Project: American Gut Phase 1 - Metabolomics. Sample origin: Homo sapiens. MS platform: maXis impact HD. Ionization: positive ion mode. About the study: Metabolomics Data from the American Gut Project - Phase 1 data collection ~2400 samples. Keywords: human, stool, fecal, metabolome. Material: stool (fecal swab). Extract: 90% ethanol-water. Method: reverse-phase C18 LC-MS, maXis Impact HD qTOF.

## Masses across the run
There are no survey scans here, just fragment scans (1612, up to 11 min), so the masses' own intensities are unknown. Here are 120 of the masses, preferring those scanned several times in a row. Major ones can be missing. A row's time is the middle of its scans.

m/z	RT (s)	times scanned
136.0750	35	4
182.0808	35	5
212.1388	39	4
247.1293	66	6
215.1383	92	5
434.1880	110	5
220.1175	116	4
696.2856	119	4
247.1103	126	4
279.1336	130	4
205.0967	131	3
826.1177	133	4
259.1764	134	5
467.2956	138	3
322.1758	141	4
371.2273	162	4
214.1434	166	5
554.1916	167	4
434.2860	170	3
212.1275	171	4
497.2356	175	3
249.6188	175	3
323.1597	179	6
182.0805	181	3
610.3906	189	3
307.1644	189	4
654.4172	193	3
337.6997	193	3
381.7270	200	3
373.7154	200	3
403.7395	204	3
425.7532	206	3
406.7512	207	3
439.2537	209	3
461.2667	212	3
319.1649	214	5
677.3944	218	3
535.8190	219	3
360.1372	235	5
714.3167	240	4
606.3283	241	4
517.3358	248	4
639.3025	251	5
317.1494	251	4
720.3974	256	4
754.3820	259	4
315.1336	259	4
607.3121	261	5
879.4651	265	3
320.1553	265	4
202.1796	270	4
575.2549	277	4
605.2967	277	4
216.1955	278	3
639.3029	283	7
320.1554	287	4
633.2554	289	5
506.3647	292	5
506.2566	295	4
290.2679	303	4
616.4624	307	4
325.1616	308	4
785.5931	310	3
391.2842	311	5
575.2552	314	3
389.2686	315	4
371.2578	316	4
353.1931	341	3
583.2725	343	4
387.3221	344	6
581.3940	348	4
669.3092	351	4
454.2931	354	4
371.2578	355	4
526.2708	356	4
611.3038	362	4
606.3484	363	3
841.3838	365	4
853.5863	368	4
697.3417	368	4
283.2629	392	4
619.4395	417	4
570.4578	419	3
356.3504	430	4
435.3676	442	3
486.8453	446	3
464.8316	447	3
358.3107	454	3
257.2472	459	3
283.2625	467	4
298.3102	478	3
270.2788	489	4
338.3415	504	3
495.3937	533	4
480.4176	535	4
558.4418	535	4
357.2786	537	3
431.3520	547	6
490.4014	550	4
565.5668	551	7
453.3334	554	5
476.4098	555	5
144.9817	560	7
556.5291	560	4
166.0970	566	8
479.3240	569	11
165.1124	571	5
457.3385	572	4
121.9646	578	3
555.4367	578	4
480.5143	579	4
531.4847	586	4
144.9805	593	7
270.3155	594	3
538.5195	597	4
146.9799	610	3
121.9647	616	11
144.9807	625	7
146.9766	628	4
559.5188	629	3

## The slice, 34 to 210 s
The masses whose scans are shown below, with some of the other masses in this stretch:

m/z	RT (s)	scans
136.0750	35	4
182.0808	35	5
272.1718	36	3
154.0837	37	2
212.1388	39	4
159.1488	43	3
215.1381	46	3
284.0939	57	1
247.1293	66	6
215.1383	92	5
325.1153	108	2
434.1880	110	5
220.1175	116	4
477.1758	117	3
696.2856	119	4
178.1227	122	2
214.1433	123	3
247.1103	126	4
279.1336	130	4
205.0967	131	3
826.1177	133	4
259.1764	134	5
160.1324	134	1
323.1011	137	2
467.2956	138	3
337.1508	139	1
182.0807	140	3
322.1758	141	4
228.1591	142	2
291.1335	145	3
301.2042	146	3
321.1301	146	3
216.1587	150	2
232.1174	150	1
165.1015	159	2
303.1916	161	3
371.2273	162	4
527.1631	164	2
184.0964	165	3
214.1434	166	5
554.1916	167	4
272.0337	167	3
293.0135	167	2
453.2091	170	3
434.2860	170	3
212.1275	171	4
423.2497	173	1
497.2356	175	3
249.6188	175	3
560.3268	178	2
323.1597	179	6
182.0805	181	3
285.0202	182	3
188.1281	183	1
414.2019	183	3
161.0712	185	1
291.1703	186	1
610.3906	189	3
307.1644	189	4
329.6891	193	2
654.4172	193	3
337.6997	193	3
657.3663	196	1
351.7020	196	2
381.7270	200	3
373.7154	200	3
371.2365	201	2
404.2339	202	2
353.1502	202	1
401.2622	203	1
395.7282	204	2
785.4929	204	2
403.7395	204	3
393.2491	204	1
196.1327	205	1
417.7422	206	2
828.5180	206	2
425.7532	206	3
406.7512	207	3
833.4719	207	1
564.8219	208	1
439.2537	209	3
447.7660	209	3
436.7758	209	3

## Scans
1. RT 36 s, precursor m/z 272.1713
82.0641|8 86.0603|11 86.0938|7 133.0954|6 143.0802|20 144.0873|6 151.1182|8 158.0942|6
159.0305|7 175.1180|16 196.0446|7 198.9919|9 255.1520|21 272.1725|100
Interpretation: Ion formula probably C11H22N5O3+. This spectrum alone may not be enough to confirm it. (p = 0.54).
Peak assignments:
  272.1725: C11H22N5O3+ precursor
  175.1180: C6H15N4O2+ (loss of C5H7NO)
  151.1182: C4H15N4O2+ (loss of C7H7NO)
  86.0603: C4H8NO+ (loss of C7H14N4O2)
  82.0641: C5H8N+ (loss of C6H14N4O3)
Chance of each structure for C11H21N5O3 [M+H]+:
  NC(N)=NCCCC(N)C(=O)N1CCCC1C(=O)O (0.20)
  not listed (0.80)

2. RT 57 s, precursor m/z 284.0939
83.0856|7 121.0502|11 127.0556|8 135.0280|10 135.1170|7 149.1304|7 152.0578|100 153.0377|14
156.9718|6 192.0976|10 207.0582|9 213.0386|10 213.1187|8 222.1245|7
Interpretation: Small ions: 135.1170 C10H15+, 83.0856 C6H11+.

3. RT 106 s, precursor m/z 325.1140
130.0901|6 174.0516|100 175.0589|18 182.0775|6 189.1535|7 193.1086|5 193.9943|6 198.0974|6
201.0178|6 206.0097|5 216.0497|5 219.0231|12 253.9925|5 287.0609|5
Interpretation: Ranked ion formulas (unconfirmed): C13H17N4O6+, score 0.11.

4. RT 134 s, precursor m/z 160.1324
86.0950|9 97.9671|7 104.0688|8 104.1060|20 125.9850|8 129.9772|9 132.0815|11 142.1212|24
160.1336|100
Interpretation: Ion formula probably C8H18NO2+. A better scan would help confirm this.

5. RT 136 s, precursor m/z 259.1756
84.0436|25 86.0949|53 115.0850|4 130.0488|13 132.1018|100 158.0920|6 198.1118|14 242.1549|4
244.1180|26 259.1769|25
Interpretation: Ion formula probably C11H23N4O3+. A better scan would help confirm this. (p = 0.76).
Peak assignments:
  259.1769: C11H23N4O3+ precursor
  198.1118: C10H16NO3+ (loss of CH7N3)
  158.0920: C6H12N3O2+ (loss of C5H11NO)
  132.1018: C6H14NO2+ (loss of C5H9N3O)
  130.0488: C5H8NO3+ (loss of C6H15N3)
  84.0436: C4H6NO+ (loss of C7H17N3O2)

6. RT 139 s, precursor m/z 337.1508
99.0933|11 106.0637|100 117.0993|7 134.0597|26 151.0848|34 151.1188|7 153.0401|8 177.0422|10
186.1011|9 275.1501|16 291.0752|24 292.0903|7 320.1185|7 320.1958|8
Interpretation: Ion formula probably C15H21N4O5+. A better scan would help confirm this.

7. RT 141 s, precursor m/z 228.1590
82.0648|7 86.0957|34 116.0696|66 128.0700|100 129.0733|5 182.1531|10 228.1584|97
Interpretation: Ion C12H22NO3+, likely [M+H]+ of C12H21NO3; structure open. (p = 0.88). Likely class: Carboxylic acids and derivatives.
Peak assignments:
  228.1584: C12H22NO3+ precursor
  182.1531: C11H20NO+ (loss of CH2O2)
  128.0700: C6H10NO2+ (loss of C6H12O)
  116.0696: C5H10NO2+ (loss of C7H12O)
  86.0957: C5H12N+ (loss of C7H10O3)
  82.0648: C5H8N+ (loss of C7H14O3)

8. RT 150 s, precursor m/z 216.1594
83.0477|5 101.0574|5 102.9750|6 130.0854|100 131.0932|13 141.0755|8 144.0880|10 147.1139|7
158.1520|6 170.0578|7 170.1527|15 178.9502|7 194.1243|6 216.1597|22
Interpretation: Composition C11H22NO3+; not identified further. (p = 0.96).
Peak assignments:
  216.1597: C11H22NO3+ precursor
  170.1527: C10H20NO+ (loss of CH2O2)
  130.0854: C6H12NO2+ (loss of C5H10O)

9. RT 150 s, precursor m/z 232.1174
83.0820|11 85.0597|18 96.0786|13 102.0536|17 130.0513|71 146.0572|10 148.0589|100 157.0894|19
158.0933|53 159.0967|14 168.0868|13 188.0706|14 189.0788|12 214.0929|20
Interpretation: Composition C10H18NO5+; not identified further. A better scan would help confirm this.

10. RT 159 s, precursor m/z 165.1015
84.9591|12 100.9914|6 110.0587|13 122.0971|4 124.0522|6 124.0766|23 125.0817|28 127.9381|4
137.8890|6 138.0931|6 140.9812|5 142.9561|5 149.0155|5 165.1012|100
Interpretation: Ion formula probably C9H13N2O+. A better scan would help confirm this.

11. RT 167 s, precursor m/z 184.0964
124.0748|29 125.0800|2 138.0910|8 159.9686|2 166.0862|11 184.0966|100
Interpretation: Composition C9H14NO3+; not identified further. (p = 1.00).
Peak assignments:
  184.0966: C9H14NO3+ precursor
  166.0862: C9H12NO2+ (loss of H2O)
  138.0910: C8H12NO+ (loss of CH2O2)
  124.0748: C7H10NO+ (loss of C2H4O2)

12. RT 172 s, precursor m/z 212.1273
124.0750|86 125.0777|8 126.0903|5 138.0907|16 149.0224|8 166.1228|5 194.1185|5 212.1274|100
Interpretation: Composition C11H18NO3+; not identified further. (p = 1.00).
Peak assignments:
  212.1274: C11H18NO3+ precursor
  166.1228: C10H16NO+ (loss of CH2O2)
  138.0907: C8H12NO+ (loss of C3H6O2)
  126.0903: C7H12NO+ (loss of C4H6O2)
  124.0750: C7H10NO+ (loss of C4H8O2)

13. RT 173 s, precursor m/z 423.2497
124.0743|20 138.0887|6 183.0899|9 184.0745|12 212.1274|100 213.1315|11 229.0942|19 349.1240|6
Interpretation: Ion formula probably C22H35N2O6+. (p = 0.58).
Peak assignments:
  229.0942: C10H15NO5+•
  212.1274: C11H18NO3+

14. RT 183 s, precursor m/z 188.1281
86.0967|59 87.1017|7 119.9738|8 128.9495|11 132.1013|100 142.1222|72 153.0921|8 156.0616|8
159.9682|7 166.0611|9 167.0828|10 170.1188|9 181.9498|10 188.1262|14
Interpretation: Ion C9H18NO3+, likely [M+H]+ of C9H17NO3; structure open. (p = 0.92). Likely class: Carboxylic acids and derivatives. A better scan would help confirm this.
Peak assignments:
  188.1262: C9H18NO3+ precursor
  142.1222: C8H16NO+ (loss of CH2O2)
  132.1013: C6H14NO2+ (loss of C3H4O)
  86.0967: C5H12N+ (loss of C4H6O3)
Chance of each structure for C9H17NO3 [M+H]+:
  4-methyl-2-(propanoylamino)pentanoic acid, CCC(=O)NC(CC(C)C)C(=O)O (0.19)
  not listed (0.81)

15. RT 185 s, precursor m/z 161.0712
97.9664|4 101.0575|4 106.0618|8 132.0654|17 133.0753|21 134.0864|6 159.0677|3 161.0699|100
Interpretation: Ion formula probably C9H9N2O+. This spectrum alone may not be enough to confirm it.

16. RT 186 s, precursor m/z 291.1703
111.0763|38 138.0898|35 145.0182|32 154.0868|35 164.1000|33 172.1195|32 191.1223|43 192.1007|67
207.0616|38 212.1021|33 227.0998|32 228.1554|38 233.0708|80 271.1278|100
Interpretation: Ion formula probably C16H23N2O3+. Much of the strong signal is not assigned to this ion.

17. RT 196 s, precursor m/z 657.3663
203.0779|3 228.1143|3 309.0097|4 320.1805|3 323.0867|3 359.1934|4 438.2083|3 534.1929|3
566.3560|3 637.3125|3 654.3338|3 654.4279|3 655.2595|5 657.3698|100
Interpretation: Composition C28H58NaO15+; not identified further. This ion alone may not settle the call.

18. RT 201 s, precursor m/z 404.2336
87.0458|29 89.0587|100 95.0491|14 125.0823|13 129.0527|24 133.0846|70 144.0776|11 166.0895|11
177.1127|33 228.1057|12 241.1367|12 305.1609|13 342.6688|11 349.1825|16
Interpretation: Small ions: 89.0587 C4H9O2+.

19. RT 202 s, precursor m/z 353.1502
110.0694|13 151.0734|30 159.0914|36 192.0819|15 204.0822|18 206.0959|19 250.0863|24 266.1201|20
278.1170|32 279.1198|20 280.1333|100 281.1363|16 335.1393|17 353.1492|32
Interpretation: Ion C20H21N2O4+, likely [M+H]+ of C20H20N2O4; structure open. (p = 0.92).
Peak assignments:
  353.1492: C20H21N2O4+ precursor
  335.1393: C20H19N2O3+ (loss of H2O)
  280.1333: C18H18NO2+ (loss of C2H3NO2)
  278.1170: C18H16NO2+ (loss of C2H5NO2)
  250.0863: C16H12NO2+ (loss of C4H9NO2)
  206.0959: C15H12N+ (loss of C5H9NO4)
  159.0914: C10H11N2+ (loss of C10H10O4)
Chance of each structure for C20H20N2O4 [M+H]+:
  COc1ccc(C2NC(C(=O)O)Cc3c2[nH]c2ccccc32)c(OC)c1 (0.20)
  COc1ccc(C2NC(C(=O)O)Cc3c2[nH]c2ccccc32)cc1OC (0.16)
  COc1ccc(OC)c(C2NC(C(=O)O)Cc3c2[nH]c2ccccc32)c1 (0.08)
  CCOc1cc(C2NC(C(=O)O)Cc3c2[nH]c2ccccc32)ccc1O (0.07)
  CCOc1ccc(C2NC(C(=O)O)Cc3c2[nH]c2ccccc32)cc1O (0.06)
  not listed (0.43)

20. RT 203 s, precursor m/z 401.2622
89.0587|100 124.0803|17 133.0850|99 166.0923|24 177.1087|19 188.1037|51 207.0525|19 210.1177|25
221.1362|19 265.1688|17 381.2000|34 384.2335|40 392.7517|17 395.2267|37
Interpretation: Neutral losses: NH3 to 384.2335. Small ions: 89.0587 C4H9O2+.

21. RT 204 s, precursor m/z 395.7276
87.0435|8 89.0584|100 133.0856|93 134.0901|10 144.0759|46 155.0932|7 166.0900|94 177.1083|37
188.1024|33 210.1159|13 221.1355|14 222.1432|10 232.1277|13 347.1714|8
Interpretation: Small ions: 144.0759 C5H10N3O2+, 87.0435 C4H7O2+.

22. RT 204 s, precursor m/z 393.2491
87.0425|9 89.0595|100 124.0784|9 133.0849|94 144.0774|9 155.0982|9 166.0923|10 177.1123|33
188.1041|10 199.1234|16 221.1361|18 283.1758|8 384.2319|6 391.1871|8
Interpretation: Ranked ion formulas (unconfirmed): C20H33N4O4+, score 0.09. Small ions: 89.0595 C4H9O2+.

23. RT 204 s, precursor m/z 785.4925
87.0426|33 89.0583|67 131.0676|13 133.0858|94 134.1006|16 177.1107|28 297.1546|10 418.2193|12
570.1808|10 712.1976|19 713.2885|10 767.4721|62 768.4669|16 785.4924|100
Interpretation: Ion formula probably C34H74NO18+. The selected precursor is its M+1 isotope peak.

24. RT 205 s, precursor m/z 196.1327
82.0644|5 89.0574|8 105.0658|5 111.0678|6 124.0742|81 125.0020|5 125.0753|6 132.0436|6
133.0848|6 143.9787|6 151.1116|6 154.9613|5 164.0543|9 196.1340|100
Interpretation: Ion formula probably C11H18NO2+.

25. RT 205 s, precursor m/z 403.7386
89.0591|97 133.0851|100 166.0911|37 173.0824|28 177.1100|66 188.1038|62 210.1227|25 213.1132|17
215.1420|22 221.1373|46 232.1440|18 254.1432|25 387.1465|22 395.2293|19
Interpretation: Small ions: 89.0591 C4H9O2+.

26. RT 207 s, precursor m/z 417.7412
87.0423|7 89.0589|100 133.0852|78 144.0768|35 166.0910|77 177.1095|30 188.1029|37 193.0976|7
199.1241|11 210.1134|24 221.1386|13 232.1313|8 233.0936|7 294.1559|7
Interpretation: Small ions: 89.0589 C4H9O2+.

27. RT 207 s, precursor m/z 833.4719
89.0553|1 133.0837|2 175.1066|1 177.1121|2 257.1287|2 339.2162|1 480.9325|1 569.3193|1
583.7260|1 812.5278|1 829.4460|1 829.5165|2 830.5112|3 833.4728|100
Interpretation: Ion formula probably C36H74NaO19+. This ion alone may not settle the call.

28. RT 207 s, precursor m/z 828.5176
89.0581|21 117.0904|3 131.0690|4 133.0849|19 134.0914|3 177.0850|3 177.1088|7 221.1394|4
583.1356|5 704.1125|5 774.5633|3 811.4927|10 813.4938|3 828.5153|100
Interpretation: Ion formula probably C36H78NO19+. A better scan would help confirm this.

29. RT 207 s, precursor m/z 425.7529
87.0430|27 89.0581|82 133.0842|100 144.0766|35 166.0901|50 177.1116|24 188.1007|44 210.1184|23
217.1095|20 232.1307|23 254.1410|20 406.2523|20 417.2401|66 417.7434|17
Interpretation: Small ions: 87.0430 C4H7O2+.

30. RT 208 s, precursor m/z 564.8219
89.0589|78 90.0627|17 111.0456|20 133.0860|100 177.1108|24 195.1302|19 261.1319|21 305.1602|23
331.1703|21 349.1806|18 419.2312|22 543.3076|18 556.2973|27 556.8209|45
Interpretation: Small ions: 133.0860 C6H13O3+, 89.0589 C4H9O2+.

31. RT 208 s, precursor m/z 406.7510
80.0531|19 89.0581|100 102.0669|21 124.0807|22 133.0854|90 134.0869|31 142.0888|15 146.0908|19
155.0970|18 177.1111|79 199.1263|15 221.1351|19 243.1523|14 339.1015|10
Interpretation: Not annotated.

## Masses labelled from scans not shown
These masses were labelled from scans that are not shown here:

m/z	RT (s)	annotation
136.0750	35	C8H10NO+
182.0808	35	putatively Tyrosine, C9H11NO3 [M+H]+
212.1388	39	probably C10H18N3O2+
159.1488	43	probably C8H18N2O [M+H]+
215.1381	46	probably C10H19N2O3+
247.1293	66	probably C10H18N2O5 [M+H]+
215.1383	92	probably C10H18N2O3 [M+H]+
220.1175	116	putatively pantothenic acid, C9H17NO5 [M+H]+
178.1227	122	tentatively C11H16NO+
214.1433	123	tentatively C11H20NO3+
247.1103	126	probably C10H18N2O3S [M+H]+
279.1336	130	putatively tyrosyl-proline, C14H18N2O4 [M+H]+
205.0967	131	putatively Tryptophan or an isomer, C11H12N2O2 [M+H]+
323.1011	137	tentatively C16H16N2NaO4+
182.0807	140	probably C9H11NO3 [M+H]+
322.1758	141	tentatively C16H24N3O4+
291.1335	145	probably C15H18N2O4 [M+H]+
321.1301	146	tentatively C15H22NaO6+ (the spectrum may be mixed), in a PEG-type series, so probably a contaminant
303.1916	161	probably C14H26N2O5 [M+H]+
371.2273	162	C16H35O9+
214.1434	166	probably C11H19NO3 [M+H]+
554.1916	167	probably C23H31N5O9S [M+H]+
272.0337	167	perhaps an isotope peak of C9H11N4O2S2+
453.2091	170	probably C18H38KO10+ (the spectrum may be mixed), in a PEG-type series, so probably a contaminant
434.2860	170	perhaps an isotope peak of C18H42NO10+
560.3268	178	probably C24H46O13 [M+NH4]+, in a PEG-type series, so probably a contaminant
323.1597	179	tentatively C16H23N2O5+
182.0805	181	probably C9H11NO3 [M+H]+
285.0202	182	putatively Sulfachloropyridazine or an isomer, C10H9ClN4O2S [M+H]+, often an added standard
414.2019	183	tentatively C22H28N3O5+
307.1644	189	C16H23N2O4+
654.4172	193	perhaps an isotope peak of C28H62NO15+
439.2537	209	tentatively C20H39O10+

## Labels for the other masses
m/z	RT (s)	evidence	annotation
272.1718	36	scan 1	tentatively C11H22N5O3+
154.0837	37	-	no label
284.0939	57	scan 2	no label
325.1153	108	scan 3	no label
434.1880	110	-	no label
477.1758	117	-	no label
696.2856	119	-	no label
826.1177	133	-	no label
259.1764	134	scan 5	tentatively C11H23N4O3+
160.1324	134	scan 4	tentatively C8H18NO2+
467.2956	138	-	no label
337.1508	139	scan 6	tentatively C15H21N4O5+
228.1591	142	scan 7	probably C12H21NO3 [M+H]+
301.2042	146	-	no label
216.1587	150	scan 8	C11H22NO3+
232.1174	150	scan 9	probably C10H18NO5+
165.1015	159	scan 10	tentatively C9H13N2O+
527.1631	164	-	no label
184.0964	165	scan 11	C9H14NO3+
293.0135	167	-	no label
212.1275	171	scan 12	C11H18NO3+
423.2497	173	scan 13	tentatively C22H35N2O6+
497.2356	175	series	probably an ethoxylated polymer, one of a series 44.026 Da apart in neutral mass
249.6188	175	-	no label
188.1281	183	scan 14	probably C9H17NO3 [M+H]+
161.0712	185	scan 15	tentatively C9H9N2O+
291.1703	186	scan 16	tentatively C16H23N2O3+ (the spectrum may be mixed)
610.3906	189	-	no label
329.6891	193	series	probably an ethoxylated polymer, one of a series 44.026 Da apart in neutral mass
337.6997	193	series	probably an ethoxylated polymer, one of a series 44.026 Da apart in neutral mass
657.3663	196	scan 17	probably C28H58NaO15+
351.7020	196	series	probably an ethoxylated polymer, one of a series 44.026 Da apart in neutral mass
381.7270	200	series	probably an ethoxylated polymer, one of a series 44.026 Da apart in neutral mass
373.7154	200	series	probably an ethoxylated polymer, one of a series 44.026 Da apart in neutral mass
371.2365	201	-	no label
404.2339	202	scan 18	no label
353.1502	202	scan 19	probably C20H20N2O4 [M+H]+
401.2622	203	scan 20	no label
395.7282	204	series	probably an ethoxylated polymer, one of a series 44.026 Da apart in neutral mass
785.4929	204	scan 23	perhaps an isotope peak of C34H74NO18+
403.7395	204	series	probably an ethoxylated polymer, one of a series 44.026 Da apart in neutral mass
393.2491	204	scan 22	no label
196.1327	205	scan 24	tentatively C11H18NO2+
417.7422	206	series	probably an ethoxylated polymer, one of a series 44.026 Da apart in neutral mass
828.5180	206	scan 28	tentatively C36H78NO19+
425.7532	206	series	probably an ethoxylated polymer, one of a series 44.026 Da apart in neutral mass
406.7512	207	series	probably an ethoxylated polymer, one of a series 44.026 Da apart in neutral mass
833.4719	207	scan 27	tentatively C36H74NaO19+
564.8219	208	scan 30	no label
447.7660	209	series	probably an ethoxylated polymer, one of a series 44.026 Da apart in neutral mass
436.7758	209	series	probably an ethoxylated polymer, one of a series 44.026 Da apart in neutral mass